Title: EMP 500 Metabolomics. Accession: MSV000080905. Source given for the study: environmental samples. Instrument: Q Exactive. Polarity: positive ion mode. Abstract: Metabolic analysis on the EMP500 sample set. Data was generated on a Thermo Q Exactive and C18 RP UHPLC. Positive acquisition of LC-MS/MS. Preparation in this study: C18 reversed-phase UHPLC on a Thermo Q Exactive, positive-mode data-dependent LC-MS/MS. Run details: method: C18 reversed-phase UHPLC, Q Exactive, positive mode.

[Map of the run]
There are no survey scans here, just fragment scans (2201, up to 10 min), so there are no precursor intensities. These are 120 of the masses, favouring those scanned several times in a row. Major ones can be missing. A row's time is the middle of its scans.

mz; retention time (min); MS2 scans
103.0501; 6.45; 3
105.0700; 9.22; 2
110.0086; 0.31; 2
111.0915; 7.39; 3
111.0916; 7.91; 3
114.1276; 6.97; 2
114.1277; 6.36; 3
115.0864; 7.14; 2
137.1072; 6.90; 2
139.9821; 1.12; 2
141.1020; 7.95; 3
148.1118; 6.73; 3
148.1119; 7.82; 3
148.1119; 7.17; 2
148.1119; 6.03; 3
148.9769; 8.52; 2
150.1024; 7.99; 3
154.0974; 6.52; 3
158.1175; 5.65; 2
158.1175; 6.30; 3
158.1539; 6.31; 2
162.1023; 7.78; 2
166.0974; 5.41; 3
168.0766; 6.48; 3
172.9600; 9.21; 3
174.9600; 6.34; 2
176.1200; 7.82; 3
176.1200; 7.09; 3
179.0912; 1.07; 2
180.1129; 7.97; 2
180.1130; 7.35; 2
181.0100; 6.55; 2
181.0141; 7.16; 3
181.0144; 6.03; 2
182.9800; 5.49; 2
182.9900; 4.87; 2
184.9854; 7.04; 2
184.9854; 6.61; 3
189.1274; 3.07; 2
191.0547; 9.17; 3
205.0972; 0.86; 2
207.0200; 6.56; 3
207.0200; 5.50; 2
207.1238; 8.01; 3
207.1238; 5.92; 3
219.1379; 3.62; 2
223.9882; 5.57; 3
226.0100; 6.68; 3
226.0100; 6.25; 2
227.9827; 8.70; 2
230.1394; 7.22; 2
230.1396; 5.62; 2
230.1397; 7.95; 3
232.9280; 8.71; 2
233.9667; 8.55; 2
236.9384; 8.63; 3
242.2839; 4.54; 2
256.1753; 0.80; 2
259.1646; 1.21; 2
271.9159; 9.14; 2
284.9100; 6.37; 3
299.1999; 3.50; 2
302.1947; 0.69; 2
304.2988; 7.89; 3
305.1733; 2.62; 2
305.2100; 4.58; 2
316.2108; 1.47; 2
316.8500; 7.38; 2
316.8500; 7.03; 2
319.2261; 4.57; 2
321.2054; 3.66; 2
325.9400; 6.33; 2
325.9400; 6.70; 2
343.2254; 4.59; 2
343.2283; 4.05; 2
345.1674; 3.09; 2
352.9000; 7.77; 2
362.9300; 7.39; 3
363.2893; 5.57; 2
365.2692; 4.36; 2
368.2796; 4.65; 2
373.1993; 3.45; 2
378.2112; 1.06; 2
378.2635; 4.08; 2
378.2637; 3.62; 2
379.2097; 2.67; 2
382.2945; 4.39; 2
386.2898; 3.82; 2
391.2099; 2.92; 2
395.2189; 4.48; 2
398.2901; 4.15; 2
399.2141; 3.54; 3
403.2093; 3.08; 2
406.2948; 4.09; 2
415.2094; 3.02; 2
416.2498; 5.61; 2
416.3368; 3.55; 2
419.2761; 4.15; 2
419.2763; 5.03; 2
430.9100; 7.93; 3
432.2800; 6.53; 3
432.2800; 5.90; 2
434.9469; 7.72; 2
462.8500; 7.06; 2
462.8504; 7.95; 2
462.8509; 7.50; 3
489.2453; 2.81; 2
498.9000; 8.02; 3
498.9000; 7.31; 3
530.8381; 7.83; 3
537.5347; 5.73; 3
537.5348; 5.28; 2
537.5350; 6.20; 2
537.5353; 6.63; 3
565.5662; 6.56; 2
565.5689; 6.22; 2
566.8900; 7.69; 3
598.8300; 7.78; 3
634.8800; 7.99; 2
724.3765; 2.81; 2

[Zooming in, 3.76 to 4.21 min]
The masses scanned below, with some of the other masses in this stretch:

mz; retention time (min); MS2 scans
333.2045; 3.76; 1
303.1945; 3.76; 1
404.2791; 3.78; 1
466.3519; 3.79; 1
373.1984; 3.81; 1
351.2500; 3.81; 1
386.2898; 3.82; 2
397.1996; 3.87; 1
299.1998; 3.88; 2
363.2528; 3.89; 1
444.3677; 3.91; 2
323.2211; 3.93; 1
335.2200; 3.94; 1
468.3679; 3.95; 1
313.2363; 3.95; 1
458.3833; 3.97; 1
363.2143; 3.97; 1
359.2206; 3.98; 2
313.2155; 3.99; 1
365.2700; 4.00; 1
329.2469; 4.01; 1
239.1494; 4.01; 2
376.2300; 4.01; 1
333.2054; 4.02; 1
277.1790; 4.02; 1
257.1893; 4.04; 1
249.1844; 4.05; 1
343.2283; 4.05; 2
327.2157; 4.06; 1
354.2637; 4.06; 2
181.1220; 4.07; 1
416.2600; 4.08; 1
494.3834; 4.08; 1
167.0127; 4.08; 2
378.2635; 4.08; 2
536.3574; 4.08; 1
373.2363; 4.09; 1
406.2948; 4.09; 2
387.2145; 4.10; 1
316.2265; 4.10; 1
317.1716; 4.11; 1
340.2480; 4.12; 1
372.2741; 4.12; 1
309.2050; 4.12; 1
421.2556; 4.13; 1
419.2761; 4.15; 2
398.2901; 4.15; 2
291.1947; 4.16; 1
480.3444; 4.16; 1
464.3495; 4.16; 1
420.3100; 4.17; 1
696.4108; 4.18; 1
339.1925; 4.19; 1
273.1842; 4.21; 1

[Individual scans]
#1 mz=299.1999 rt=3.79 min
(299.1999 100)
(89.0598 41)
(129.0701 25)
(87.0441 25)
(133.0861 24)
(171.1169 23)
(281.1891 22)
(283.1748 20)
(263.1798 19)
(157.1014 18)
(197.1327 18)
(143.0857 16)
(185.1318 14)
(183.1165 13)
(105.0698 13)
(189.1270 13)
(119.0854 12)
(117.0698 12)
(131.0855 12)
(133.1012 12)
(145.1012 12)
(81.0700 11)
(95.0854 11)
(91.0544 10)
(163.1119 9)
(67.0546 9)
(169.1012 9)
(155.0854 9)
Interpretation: Ion formula C20H27O2+; adduct and structure open. (p = 1.00)

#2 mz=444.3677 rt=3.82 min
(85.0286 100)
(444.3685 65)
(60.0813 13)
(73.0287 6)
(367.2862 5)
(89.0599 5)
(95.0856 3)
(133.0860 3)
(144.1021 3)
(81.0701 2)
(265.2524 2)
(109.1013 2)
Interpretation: [M+H]+ of CAR 18:0;O, C25H49NO5 (rule-based lipid annotation).

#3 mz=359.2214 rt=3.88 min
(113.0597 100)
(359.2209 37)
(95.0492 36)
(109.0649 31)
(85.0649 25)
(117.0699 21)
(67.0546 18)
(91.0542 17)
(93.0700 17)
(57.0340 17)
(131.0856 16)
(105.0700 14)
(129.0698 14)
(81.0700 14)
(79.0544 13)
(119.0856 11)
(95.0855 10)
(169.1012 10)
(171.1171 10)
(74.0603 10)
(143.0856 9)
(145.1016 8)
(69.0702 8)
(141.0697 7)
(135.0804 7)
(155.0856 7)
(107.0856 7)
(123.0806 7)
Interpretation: Ion formula C22H31O4+; adduct and structure open. (p = 1.00)

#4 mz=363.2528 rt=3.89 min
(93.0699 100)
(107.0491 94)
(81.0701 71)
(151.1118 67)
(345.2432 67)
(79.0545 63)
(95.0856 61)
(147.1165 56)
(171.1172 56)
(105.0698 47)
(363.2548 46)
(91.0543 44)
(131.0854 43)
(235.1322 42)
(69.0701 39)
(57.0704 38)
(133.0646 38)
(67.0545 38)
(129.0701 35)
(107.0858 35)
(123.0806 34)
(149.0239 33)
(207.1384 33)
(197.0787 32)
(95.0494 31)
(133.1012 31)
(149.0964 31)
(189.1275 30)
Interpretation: Ion formula C22H35O4+; adduct and structure open. (p = 1.00)

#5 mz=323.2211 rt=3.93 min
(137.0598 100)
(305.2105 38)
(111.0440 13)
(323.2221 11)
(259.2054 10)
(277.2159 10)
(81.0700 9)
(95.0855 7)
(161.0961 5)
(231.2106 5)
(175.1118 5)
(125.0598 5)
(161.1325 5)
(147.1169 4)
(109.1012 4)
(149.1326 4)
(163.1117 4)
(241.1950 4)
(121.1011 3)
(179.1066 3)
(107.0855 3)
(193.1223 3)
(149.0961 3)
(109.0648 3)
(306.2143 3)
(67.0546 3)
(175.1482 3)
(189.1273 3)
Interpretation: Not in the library, but it fragments like 5-(1,2,4a,5-tetramethyl-7-oxo-3,4,8,8a-tetrahydro-2H-naphthalen-1-yl)-3-methylpentanoic acid (CC1=CC(=O)CC2C1(C)CCC(C)C2(C)CCC(C)CC(=O)O) offset by +1.9793 = +O -CH2. Formula C19H30O4, [M+H]+. The formula is firmer than the structure.

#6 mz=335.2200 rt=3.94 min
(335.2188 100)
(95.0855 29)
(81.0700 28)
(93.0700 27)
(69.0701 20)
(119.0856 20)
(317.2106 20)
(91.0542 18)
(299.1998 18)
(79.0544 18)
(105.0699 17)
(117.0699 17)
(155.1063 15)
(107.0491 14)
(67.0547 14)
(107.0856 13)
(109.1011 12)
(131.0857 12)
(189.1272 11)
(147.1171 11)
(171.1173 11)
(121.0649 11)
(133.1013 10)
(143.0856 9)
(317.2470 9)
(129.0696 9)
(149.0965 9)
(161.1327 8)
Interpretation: Formula C20H30O4, ion [M+H]+. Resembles 7-hydroxy-1,4a-dimethyl-9-oxo-7-propan-2-yl-2,3,4,4b,5,6,10,10a-octahydrophenanthrene-1-carboxylic acid (CC(C)C1(O)C=C2C(=O)CC3C(C)(C(=O)O)CCCC3(C)C2CC1) but not peak for peak; possibly an isomer.

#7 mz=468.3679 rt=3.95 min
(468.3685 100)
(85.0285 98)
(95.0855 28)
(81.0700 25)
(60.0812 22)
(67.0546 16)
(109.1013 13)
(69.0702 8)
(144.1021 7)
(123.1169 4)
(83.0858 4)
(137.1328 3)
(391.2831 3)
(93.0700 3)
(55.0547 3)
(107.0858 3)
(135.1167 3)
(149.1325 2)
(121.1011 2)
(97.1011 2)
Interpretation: CAR 20:2;O, C27H49NO5, [M+H]+; acylcarnitine by its class-specific fragments.

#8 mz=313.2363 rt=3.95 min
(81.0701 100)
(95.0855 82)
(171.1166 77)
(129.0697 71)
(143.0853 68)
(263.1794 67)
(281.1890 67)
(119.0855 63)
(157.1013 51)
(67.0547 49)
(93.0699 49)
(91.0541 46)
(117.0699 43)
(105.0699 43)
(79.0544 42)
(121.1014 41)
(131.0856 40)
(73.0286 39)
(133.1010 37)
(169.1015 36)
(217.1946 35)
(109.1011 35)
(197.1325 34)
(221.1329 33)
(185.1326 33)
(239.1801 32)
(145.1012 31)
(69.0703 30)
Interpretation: Tentative composition C18H33O4+. (p = 0.84)

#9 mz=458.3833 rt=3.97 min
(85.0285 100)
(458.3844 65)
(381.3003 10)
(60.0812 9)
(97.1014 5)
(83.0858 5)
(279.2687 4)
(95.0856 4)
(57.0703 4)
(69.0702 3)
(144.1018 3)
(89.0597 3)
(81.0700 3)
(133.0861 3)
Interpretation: CAR 19:0;O, C26H51NO5, [M+H]+; acylcarnitine by its class-specific fragments.

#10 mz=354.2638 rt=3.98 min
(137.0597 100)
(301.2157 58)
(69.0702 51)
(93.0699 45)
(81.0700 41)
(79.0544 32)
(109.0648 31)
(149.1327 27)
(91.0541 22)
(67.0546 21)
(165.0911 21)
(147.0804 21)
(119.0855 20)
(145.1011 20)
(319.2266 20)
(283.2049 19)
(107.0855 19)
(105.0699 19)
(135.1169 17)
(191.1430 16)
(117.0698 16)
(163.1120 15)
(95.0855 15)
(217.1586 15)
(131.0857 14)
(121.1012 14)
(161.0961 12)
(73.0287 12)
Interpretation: Ion formula C20H36NO4+; adduct and structure open. (p = 1.00)

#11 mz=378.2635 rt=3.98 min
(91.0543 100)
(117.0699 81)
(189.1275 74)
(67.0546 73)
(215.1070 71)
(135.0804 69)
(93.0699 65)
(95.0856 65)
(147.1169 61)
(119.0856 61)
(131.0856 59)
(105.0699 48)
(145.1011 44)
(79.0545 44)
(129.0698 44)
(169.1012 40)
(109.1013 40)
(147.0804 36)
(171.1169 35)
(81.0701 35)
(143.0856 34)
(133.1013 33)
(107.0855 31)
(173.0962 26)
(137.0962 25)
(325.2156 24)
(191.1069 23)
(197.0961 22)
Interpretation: Ion formula C22H36NO4+; adduct and structure open. (p = 1.00)

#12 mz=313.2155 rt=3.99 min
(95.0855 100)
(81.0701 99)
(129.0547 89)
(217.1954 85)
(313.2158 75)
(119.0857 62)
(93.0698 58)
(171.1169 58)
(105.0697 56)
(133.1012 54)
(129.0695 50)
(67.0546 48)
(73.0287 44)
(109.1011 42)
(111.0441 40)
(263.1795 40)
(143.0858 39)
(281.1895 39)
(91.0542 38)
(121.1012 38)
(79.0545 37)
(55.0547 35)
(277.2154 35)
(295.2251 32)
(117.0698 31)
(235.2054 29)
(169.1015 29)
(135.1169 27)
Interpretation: Ion formula C21H29O2+; adduct and structure open. (p = 0.99)

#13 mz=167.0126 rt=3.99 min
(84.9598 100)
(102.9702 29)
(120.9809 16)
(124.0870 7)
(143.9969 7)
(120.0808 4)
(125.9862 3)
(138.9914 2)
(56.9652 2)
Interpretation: Reads as inorganic or metal-containing ion. (p = 0.80)

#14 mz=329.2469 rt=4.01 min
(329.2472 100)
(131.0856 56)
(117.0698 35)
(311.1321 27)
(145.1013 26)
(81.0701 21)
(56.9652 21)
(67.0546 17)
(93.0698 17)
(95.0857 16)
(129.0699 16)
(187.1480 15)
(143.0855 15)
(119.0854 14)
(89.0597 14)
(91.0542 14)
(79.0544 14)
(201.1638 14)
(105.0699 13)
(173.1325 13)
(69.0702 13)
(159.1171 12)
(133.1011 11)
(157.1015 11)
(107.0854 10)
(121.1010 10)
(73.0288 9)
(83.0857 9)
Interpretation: Likely the lipid FA 22:5;O (C22H34O3, [M+H-H2O]+). (p = 0.82)

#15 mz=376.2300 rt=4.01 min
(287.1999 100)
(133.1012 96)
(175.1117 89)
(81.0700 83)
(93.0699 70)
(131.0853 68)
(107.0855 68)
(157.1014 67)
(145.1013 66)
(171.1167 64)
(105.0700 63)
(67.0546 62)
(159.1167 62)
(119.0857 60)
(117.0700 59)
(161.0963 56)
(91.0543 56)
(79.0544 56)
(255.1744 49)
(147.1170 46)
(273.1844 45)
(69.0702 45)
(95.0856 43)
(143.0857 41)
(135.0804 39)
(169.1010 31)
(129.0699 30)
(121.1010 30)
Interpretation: Tentative composition C22H34NO2S+. (p = 0.64)

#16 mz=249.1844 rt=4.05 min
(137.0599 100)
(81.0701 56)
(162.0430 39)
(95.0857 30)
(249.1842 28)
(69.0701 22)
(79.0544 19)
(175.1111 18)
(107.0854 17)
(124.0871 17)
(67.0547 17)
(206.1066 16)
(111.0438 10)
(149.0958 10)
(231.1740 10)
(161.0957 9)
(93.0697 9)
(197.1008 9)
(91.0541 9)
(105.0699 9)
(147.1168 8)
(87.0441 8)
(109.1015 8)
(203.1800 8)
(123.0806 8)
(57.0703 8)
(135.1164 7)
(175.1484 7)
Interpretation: Ion formula C16H25O2+; adduct and structure open. (p = 1.00)

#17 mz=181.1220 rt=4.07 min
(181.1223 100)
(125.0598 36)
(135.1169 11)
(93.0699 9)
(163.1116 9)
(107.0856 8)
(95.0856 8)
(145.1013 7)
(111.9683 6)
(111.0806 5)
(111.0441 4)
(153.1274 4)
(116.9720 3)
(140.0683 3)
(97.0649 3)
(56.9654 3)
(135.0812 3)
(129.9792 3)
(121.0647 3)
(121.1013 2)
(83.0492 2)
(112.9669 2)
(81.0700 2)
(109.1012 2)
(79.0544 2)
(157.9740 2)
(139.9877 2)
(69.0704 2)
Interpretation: Ion C11H17O2+, likely [M+H]+ of C11H16O2; structure open. (p = 0.93)

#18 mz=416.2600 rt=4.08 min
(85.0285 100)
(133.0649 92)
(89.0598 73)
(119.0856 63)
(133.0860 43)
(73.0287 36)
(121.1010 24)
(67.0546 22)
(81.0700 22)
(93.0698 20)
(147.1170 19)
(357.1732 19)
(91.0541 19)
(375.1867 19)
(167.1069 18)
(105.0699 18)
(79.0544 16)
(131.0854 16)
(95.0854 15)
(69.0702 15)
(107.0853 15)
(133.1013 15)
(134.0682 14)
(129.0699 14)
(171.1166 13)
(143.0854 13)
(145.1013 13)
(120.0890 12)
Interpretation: By mass alone: 133.0860 C6H13O3+, 119.0856 C9H11+, 89.0598 C4H9O2+, 85.0285 C4H5O2+, 73.0287 C3H5O2+.

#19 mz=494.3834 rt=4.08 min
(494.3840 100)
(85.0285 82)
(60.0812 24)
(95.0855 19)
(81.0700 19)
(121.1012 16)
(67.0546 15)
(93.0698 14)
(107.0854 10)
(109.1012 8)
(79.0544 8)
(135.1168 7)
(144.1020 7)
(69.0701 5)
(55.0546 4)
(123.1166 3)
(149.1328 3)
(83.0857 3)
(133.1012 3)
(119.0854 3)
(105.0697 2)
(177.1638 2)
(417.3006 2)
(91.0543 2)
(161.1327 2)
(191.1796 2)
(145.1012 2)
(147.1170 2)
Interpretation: acylcarnitine; CAR 22:3;O; C29H51NO5; [M+H]+.

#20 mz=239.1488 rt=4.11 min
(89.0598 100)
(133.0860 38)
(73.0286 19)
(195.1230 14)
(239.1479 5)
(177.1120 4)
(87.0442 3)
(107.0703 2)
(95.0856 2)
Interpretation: Likely pentaethylene glycol, OCCOCCOCCOCCOCCO (C10H22O6, [M+H]+). (p = 0.87).
Possible structures for C10H22O6 [M+H]+ (probability):
pentaethylene glycol, OCCOCCOCCOCCOCCO, p=87%
not listed, p=13%

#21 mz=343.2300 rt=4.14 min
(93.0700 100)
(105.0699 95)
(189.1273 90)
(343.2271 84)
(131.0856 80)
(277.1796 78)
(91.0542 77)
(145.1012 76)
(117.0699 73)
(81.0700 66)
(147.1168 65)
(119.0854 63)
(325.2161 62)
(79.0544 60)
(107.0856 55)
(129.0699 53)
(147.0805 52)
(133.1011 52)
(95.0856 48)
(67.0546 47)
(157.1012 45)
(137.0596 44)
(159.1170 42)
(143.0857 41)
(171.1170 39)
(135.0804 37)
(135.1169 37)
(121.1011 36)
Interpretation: By mass alone: 131.0856 C10H11+, 117.0699 C9H9+, 105.0699 C8H9+, 93.0700 C7H9+, 91.0542 C7H7+. Tentative formulas, best first: C19H35O3S+, score 0.36.

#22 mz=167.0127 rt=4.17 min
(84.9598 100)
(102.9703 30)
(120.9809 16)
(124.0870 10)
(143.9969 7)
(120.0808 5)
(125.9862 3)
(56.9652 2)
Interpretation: Reads as inorganic or metal-containing ion. (p = 0.80)

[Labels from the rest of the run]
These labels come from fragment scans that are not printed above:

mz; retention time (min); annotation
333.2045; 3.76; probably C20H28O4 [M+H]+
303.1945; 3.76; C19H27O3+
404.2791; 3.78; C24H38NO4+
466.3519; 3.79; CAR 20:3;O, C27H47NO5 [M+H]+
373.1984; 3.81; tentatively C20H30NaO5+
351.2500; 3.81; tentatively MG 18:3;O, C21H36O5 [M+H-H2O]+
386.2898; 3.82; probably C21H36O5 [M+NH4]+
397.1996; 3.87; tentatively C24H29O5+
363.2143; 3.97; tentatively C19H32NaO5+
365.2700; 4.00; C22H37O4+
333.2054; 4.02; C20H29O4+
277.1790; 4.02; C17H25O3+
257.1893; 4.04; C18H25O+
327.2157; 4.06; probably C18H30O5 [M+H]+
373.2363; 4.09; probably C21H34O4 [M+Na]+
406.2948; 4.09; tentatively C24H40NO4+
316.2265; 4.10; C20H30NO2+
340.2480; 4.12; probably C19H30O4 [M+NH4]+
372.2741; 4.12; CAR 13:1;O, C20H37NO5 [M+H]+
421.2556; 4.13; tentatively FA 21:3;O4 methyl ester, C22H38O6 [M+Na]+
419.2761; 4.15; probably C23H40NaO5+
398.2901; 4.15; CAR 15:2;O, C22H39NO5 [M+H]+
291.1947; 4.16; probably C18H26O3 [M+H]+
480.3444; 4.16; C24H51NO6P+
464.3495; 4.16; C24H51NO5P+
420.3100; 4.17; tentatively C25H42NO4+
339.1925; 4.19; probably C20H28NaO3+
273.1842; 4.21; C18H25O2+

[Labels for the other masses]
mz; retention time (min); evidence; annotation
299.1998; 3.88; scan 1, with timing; probably [M+H-2H2O]+ of the molecule that gives 335.2200 (C20H30O4)
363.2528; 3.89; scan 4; C22H35O4+
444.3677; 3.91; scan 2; CAR 18:0;O, C25H49NO5 [M+H]+
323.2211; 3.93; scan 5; probably C19H30O4 [M+H]+
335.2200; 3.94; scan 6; tentatively 7-hydroxy-1,4a-dimethyl-9-oxo-7-propan-2-yl-2,3,4,4b,5,6,10,10a-octahydrophenanthrene-1-carboxylic acid or an isomer, C20H30O4 [M+H]+
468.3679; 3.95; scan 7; CAR 20:2;O, C27H49NO5 [M+H]+
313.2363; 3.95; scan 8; tentatively C18H33O4+
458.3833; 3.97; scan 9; CAR 19:0;O, C26H51NO5 [M+H]+
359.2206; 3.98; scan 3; C22H31O4+
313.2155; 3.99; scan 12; C21H29O2+
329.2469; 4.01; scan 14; likely FA 22:5;O, C22H34O3 [M+H-H2O]+
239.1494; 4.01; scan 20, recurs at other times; likely pentaethylene glycol, C10H22O6 [M+H]+, usually a lab contaminant (perhaps background, or a peak's tail)
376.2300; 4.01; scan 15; tentatively C22H34NO2S+
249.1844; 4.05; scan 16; C16H25O2+
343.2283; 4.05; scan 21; unknown
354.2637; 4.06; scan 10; C20H36NO4+
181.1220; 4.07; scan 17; probably C11H16O2 [M+H]+
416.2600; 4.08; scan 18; unknown
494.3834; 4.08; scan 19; CAR 22:3;O, C29H51NO5 [M+H]+
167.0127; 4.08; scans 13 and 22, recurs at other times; probably an inorganic or metal-containing ion (perhaps background, or a peak's tail)
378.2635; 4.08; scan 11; C22H36NO4+
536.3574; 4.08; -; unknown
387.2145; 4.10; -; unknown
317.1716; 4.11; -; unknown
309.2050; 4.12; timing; probably [M+H-H2O]+ of the molecule that gives 327.2157 (C18H30O5)
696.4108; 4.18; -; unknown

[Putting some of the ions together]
- At 3.94 min, 2 masses probably come from one molecule, tentatively 7-hydroxy-1,4a-dimethyl-9-oxo-7-propan-2-yl-2,3,4,4b,5,6,10,10a-octahydrophenanthrene-1-carboxylic acid or an isomer (C20H30O4): 335.2200 [M+H]+ and 299.1998 [M+H-2H2O]+.
- At 4.06 min, 2 masses probably come from one molecule, C18H30O5: 327.2157 [M+H]+ and 309.2050 [M+H-H2O]+.